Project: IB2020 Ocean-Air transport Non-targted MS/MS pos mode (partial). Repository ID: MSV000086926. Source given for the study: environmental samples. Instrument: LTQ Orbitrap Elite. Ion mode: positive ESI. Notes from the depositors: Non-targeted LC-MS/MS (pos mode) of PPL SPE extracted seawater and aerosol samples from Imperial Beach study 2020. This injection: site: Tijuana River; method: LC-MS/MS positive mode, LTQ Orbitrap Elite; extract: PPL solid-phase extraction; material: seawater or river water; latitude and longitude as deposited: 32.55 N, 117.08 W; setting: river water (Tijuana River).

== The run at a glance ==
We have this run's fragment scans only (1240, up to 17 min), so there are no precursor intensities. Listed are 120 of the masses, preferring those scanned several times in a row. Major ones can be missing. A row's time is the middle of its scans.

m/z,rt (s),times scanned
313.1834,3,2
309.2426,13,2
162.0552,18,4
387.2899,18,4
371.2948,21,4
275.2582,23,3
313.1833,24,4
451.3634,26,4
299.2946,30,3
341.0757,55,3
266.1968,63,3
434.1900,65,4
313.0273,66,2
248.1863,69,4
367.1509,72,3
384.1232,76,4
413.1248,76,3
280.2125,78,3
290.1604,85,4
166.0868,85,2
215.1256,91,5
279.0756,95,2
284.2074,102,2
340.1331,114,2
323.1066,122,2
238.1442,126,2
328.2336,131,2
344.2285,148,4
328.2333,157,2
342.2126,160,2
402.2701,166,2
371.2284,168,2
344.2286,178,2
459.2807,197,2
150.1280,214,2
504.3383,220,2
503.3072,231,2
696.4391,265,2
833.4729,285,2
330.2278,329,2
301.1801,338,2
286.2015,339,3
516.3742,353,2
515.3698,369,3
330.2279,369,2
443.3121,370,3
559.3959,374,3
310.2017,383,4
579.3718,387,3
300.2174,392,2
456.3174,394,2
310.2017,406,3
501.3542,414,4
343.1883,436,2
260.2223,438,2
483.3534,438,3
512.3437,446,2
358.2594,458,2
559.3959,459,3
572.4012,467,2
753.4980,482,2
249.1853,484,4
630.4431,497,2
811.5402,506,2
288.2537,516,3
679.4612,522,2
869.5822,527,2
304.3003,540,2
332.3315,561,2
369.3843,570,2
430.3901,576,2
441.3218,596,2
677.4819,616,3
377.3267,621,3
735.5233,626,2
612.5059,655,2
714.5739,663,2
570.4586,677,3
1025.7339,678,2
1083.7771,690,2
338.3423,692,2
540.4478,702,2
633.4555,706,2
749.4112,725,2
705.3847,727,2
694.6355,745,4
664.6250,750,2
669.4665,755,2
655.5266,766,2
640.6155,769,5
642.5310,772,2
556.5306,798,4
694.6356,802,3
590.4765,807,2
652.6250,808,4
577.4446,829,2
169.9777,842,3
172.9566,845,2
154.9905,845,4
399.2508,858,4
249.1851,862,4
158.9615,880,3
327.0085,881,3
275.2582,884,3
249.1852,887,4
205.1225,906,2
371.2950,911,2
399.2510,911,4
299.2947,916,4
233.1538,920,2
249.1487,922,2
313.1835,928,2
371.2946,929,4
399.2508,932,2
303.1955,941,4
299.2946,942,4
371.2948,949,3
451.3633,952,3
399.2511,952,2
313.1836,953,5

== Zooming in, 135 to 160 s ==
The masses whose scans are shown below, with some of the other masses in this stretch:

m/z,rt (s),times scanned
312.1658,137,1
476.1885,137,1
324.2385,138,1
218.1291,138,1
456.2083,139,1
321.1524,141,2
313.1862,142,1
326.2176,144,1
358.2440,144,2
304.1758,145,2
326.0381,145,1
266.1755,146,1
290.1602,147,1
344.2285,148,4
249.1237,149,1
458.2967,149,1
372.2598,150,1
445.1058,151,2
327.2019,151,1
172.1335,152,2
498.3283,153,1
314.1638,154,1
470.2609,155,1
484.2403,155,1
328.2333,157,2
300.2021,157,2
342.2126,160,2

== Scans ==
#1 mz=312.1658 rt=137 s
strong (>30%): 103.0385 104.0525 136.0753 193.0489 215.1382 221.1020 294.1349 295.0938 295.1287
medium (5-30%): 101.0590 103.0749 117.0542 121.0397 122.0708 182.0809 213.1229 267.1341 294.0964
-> Ion formula probably C12H26NO8+. A better scan would help confirm this.

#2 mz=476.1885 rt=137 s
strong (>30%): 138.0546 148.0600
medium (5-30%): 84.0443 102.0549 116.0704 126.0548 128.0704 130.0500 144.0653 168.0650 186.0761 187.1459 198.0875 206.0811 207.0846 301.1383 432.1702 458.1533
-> C19H29N3O11, [M+H]+: (anNAM)-Ae or an isomer (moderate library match). CC(=O)NC1C2OCC(O2)C(O)C1OC(C)C(=O)NC(C)C(=O)NC(CCC(=O)O)C(=O)O. (Carboxylic acids and derivatives).
Assigned peaks: 102.0549 C4H8NO2+; 116.0704 C5H10NO2+; 126.0548 C6H8NO2+; 130.0500 C5H8NO3+; 138.0546 C7H8NO2+; 144.0653 C6H10NO3+; 148.0600 C5H10NO4+; 168.0650 C8H10NO3+; 186.0761 C8H12NO4+; 301.1383 C13H21N2O6+

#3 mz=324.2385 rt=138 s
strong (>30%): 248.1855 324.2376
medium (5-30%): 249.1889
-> Likely formula C15H33NO6 ([M+H]+, ion C15H34NO6+). Class: Organonitrogen compounds.
Assigned peaks: 248.1855 C12H26NO4+ (C3H8O2 lost); 324.2376 precursor
Structure candidates for C15H33NO6 [M+H]+, most likely first: CC(O)COCCN(CCOCC(C)O)CCOCC(C)O: 0.28; Tris(2-(2-methoxyethoxy)ethyl)amine, COCCOCCN(CCOCCOC)CCOCCOC: 0.19; OCCCOCCN(CCOCCCO)CCOCCCO: 0.11; CC(CO)OCCN(CCOC(C)CO)CCOC(C)CO: 0.09; none of these: 0.33

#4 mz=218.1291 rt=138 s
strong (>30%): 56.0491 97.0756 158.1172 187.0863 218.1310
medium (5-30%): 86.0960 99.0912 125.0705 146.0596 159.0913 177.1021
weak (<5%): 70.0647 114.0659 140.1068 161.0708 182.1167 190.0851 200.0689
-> Losses from the precursor: CH5N to 187.0863. Fragments with one fitting formula: 159.0913 C10H11N2+, 140.1068 C8H14NO+, 125.0705 C6H9N2O+, 99.0912 C5H11N2+, 97.0756 C5H9N2+, 86.0960 C5H12N+, 56.0491 C3H6N+. Possible markers: 159.0913 (tryptophan immonium).

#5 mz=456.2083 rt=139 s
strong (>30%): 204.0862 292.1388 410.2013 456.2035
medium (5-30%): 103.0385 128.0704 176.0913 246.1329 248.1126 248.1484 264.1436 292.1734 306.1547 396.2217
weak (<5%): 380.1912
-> Ion formula probably C18H34NO12+.
Assigned peaks: 103.0385 C4H7O3+; 128.0704 C6H10NO2+; 176.0913 C7H14NO4+; 204.0862 C8H14NO5+; 246.1329 C11H20NO5+; 248.1126 C10H18NO6+; 248.1484 C11H22NO5+; 264.1436 C11H22NO6+; 292.1388 C12H22NO7+; 292.1734 C13H26NO6+; 306.1547 C13H24NO7+; 380.1912 C16H30NO9+ (C2H4O3 lost); 410.2013 C17H32NO10+ (CH2O2 lost); 456.2035 precursor

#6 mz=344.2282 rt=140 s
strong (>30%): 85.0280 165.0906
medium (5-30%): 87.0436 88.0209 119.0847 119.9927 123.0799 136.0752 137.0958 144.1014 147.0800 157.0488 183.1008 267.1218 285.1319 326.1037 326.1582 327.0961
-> Likely heptaethylene glycol, OCCOCCOCCOCCOCCOCCOCCO (C14H30O8, [M+NH4]+). A better scan would help confirm this.
Assigned peaks: 85.0280 C4H5O2+; 87.0436 C4H7O2+; 119.0847 C9H11+; 123.0799 C8H11O+; 137.0958 C9H13O+; 147.0800 C10H11O+; 157.0488 C7H9O4+; 165.0906 C10H13O2+; 183.1008 C10H15O3+
Structure candidates for C14H30O8 [M+NH4]+, most likely first: heptaethylene glycol, OCCOCCOCCOCCOCCOCCOCCO: 0.73; none of these: 0.27

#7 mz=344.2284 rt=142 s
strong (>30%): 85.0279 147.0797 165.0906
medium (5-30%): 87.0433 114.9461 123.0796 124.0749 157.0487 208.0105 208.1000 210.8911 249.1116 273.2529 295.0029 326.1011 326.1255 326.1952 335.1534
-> Ion formula C14H34NO8+; adduct and structure open. A better scan would help confirm this.

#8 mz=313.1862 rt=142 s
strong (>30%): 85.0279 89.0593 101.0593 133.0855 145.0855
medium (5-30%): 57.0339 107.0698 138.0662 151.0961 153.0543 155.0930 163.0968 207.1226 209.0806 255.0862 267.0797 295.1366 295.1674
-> Candidate ion formulas, none certain: C13H29O8+, score 0.55; C14H25N4O4+, score 0.45. If right, neutral C13H28O8, [M+H]+. Under C13H29O8+: assigned ions: 207.1226 C9H19O5+, 163.0968 C7H15O4+, 153.0543 C8H9O3+, 151.0961 C6H15O4+, 145.0855 C7H13O3+, 133.0855 C6H13O3+, 107.0698 C4H11O3+, 101.0593 C5H9O2+, 89.0593 C4H9O2+, 85.0279 C4H5O2+, 57.0339 C3H5O+.

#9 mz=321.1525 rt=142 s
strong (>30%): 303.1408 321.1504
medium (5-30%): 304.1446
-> Ion formula probably C17H22NO5+. What was isolated is the M+1 isotope of that ion.

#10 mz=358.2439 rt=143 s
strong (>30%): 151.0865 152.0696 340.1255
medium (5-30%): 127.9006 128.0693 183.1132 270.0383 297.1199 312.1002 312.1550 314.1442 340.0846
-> Ion formula probably C15H36NO8+. A better scan would help confirm this.

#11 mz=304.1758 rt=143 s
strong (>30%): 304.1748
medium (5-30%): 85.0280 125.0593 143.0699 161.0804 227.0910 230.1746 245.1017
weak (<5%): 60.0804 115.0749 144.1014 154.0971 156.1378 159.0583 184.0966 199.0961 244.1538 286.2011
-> [M+H]+ of CAR 7:1;O2, C14H25NO6 (rule-based lipid annotation).
Assigned peaks: 60.0804 C3H10N+; 85.0280 C4H5O2+; 115.0749 C6H11O2+; 125.0593 C7H9O2+; 143.0699 C7H11O3+; 144.1014 C7H14NO2+; 156.1378 C9H18NO+; 161.0804 C7H13O4+; 184.0966 C9H14NO3+; 199.0961 C10H15O4+; 227.0910 C11H15O5+; 230.1746 C12H24NO3+ (C2H2O3 lost); 244.1538 C12H22NO4+ (C2H4O2 lost); 245.1017 C11H17O6+ (C3H9N lost); 304.1748 precursor

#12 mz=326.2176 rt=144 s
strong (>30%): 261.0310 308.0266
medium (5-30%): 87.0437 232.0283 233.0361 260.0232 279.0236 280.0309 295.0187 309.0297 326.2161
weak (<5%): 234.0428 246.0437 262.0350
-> Likely formula C14H28O7 ([M+NH4]+, ion C14H32NO7+). Much of the strong signal is not assigned to this ion.

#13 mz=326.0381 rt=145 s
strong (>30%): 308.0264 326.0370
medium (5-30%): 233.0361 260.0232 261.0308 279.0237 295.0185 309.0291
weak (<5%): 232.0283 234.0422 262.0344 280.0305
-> Likely Urothion, CSc1c(C(O)CO)sc2nc3nc(N)[nH]c(=O)c3nc12 (C11H11N5O3S2, [M+H]+).
Assigned peaks: 232.0283 C9H6N5OS+ (C2H6O2S lost); 260.0232 C10H6N5O2S+; 261.0308 C10H7N5O2S+•; 280.0305 C10H10N5OS2+ (CH2O2 lost); 295.0185 C10H9N5O2S2+•; 308.0264 C11H10N5O2S2+ (H2O lost); 326.0370 precursor
Structure candidates for C11H11N5O3S2 [M+H]+, most likely first: Urothion, CSc1c(C(O)CO)sc2nc3nc(N)[nH]c(=O)c3nc12: 0.77; none of these: 0.23

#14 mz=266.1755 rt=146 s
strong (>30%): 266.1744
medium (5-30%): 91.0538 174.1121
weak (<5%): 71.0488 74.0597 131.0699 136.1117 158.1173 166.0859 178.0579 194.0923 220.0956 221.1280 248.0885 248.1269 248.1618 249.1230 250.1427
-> Ion formula C15H24NO3+; adduct and structure open.
Assigned peaks: 71.0488 C4H7O+; 74.0597 C3H8NO+; 91.0538 C7H7+; 131.0699 C6H11O3+; 136.1117 C9H14N+; 158.1173 C8H16NO2+; 166.0859 C9H12NO2+; 174.1121 C8H16NO3+ (C7H8 lost); 250.1427 C14H20NO3+ (CH4 lost); 266.1744 precursor

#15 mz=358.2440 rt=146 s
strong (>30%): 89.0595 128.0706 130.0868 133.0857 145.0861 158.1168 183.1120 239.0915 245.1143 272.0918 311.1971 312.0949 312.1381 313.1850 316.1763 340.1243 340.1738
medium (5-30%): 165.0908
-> Ion formula probably C15H36NO8+. A better scan would help confirm this.

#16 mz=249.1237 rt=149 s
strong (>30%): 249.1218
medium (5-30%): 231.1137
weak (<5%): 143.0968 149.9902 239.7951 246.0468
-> Ion formula C13H17N2O3+; adduct and structure open. A better scan would help confirm this.

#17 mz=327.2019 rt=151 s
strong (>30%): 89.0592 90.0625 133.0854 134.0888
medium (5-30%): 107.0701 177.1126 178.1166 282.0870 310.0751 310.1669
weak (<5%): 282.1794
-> heptaethylene glycol, OCCOCCOCCOCCOCCOCCOCCO; C14H30O8, [M+H]+. No standard was run. A better scan would help confirm this.
Assigned peaks: 89.0592 C4H9O2+ from *CCOCCO; 107.0701 C4H11O3+ from *OCCOCCO; 133.0854 C6H13O3+ from *CCOCCOCCO
Structure candidates for C14H30O8 [M+H]+, most likely first: heptaethylene glycol, OCCOCCOCCOCCOCCOCCOCCO: 0.92; none of these: 0.08

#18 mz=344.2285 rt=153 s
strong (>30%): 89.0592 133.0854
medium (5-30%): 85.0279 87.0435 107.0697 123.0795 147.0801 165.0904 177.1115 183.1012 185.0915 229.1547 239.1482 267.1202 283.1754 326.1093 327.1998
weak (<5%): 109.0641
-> Likely heptaethylene glycol, OCCOCCOCCOCCOCCOCCOCCO (C14H30O8, [M+NH4]+). Class: Organooxygen compounds.
Assigned peaks: 85.0279 C4H5O2+; 87.0435 C4H7O2+; 89.0592 C4H9O2+ from *CCOCCO; 107.0697 C4H11O3+ from *OCCOCCO; 109.0641 C7H9O+; 123.0795 C8H11O+; 133.0854 C6H13O3+ from *CCOCCOCCO; 147.0801 C10H11O+; 165.0904 C10H13O2+; 177.1115 C8H17O4+ from *CCOCCOCCOCCO; 183.1012 C10H15O3+; 239.1482 C10H23O6+ from *OCCOCCOCCOCCOCCO; 327.1998 C14H31O8+ (NH3 lost)
Structure candidates for C14H30O8 [M+NH4]+, most likely first: heptaethylene glycol, OCCOCCOCCOCCOCCOCCOCCO: 0.77; none of these: 0.23

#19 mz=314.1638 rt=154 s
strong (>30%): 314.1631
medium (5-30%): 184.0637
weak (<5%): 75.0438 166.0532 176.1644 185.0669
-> Likely formula C12H27NO6S ([M+H]+, ion C12H28NO6S+). Class: Organic sulfonic acids and derivatives.
Assigned peaks: 75.0438 C3H7O2+; 166.0532 C5H12NO3S+; 176.1644 C9H22NO2+; 184.0637 C5H14NO4S+; 314.1631 precursor

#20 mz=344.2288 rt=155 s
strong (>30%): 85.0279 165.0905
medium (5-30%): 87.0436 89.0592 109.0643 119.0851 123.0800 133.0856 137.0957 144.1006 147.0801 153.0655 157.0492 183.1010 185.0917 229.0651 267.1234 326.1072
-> Likely heptaethylene glycol, OCCOCCOCCOCCOCCOCCOCCO (C14H30O8, [M+NH4]+). Class: Organooxygen compounds. A better scan would help confirm this.
Assigned peaks: 85.0279 C4H5O2+; 87.0436 C4H7O2+; 89.0592 C4H9O2+ from *CCOCCO; 109.0643 C7H9O+; 119.0851 C9H11+; 123.0800 C8H11O+; 133.0856 C6H13O3+ from *CCOCCOCCO; 137.0957 C9H13O+; 147.0801 C10H11O+; 157.0492 C7H9O4+; 165.0905 C10H13O2+; 183.1010 C10H15O3+
Structure candidates for C14H30O8 [M+NH4]+, most likely first: heptaethylene glycol, OCCOCCOCCOCCOCCOCCOCCO: 0.85; none of these: 0.15

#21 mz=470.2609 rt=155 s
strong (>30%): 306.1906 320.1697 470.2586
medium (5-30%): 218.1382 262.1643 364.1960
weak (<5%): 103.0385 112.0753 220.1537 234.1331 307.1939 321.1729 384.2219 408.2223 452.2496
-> Fragments with one fitting formula: 112.0753 C6H10NO+, 103.0385 C4H7O3+.

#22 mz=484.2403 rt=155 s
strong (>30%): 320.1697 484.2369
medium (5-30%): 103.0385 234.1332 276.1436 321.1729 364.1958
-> Candidate ion formulas, none certain: C21H42NO7S2+, score 0.15. Fragments with one fitting formula: 103.0385 C4H7O3+.

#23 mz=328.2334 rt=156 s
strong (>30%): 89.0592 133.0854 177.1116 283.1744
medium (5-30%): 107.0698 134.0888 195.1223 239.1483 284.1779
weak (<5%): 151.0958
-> Likely formula C14H30O7 ([M+NH4]+, ion C14H34NO7+). Class: Organooxygen compounds.
Assigned peaks: 89.0592 C4H9O2+; 107.0698 C4H11O3+; 133.0854 C6H13O3+; 151.0958 C6H15O4+; 177.1116 C8H17O4+; 195.1223 C8H19O5+; 239.1483 C10H23O6+ (C4H11NO lost); 283.1744 C12H27O7+ (C2H7N lost)
Structure candidates for C14H30O7 [M+NH4]+, most likely first: CCOCCOCCOCCOCCOCCOCCO: 0.61; none of these: 0.39

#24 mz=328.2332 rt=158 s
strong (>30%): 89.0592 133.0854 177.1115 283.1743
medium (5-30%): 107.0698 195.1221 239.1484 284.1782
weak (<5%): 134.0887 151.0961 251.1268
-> Likely formula C14H30O7 ([M+NH4]+, ion C14H34NO7+). Class: Organooxygen compounds.
Assigned peaks: 89.0592 C4H9O2+; 107.0698 C4H11O3+; 133.0854 C6H13O3+; 151.0961 C6H15O4+; 177.1115 C8H17O4+; 195.1221 C8H19O5+; 239.1484 C10H23O6+ (C4H11NO lost); 283.1743 C12H27O7+ (C2H7N lost)
Structure candidates for C14H30O7 [M+NH4]+, most likely first: CCOCCOCCOCCOCCOCCOCCO: 0.61; none of these: 0.39

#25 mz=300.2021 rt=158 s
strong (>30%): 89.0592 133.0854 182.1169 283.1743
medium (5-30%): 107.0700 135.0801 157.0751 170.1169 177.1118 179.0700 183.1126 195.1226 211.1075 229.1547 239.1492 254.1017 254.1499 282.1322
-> Ion formula C12H30NO7+; adduct and structure open. Class: Organooxygen compounds.
Assigned peaks: 89.0592 C4H9O2+; 107.0700 C4H11O3+; 133.0854 C6H13O3+; 135.0801 C9H11O+; 170.1169 C9H16NO2+; 182.1169 C10H16NO2+; 195.1226 C8H19O5+; 283.1743 C12H27O7+ (NH3 lost)

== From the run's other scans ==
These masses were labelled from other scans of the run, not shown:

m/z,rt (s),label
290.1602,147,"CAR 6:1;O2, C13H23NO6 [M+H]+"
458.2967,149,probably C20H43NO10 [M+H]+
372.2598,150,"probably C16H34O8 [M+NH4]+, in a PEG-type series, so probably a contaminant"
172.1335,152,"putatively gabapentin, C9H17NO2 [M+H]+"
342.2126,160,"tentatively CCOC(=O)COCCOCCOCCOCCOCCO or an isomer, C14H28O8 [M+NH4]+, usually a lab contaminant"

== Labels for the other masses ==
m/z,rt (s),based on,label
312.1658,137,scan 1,tentatively C12H26NO8+
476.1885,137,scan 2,"tentatively (anNAM)-Ae or an isomer, C19H29N3O11 [M+H]+"
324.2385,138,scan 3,probably C15H33NO6 [M+H]+
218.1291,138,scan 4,unlabelled
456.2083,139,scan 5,tentatively C18H34NO12+
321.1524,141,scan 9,perhaps an isotope peak of C17H22NO5+
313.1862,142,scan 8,unlabelled
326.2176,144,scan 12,probably C14H28O7 [M+NH4]+ (the spectrum may be mixed)
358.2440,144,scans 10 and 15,tentatively C15H36NO8+
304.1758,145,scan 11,"CAR 7:1;O2, C14H25NO6 [M+H]+"
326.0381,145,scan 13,"likely Urothion, C11H11N5O3S2 [M+H]+"
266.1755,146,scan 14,C15H24NO3+
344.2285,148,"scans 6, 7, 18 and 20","likely heptaethylene glycol, C14H30O8 [M+NH4]+, usually a lab contaminant"
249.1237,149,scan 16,probably C13H17N2O3+
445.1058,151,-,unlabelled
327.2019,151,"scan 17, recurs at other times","likely heptaethylene glycol, C14H30O8 [M+H]+, usually a lab contaminant (perhaps background, or a peak's tail)"
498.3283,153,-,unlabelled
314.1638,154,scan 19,probably C12H27NO6S [M+H]+
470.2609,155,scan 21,unlabelled
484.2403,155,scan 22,unlabelled
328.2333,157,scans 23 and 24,"probably C14H30O7 [M+NH4]+, in a PEG-type series, so probably a contaminant"
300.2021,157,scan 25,C12H30NO7+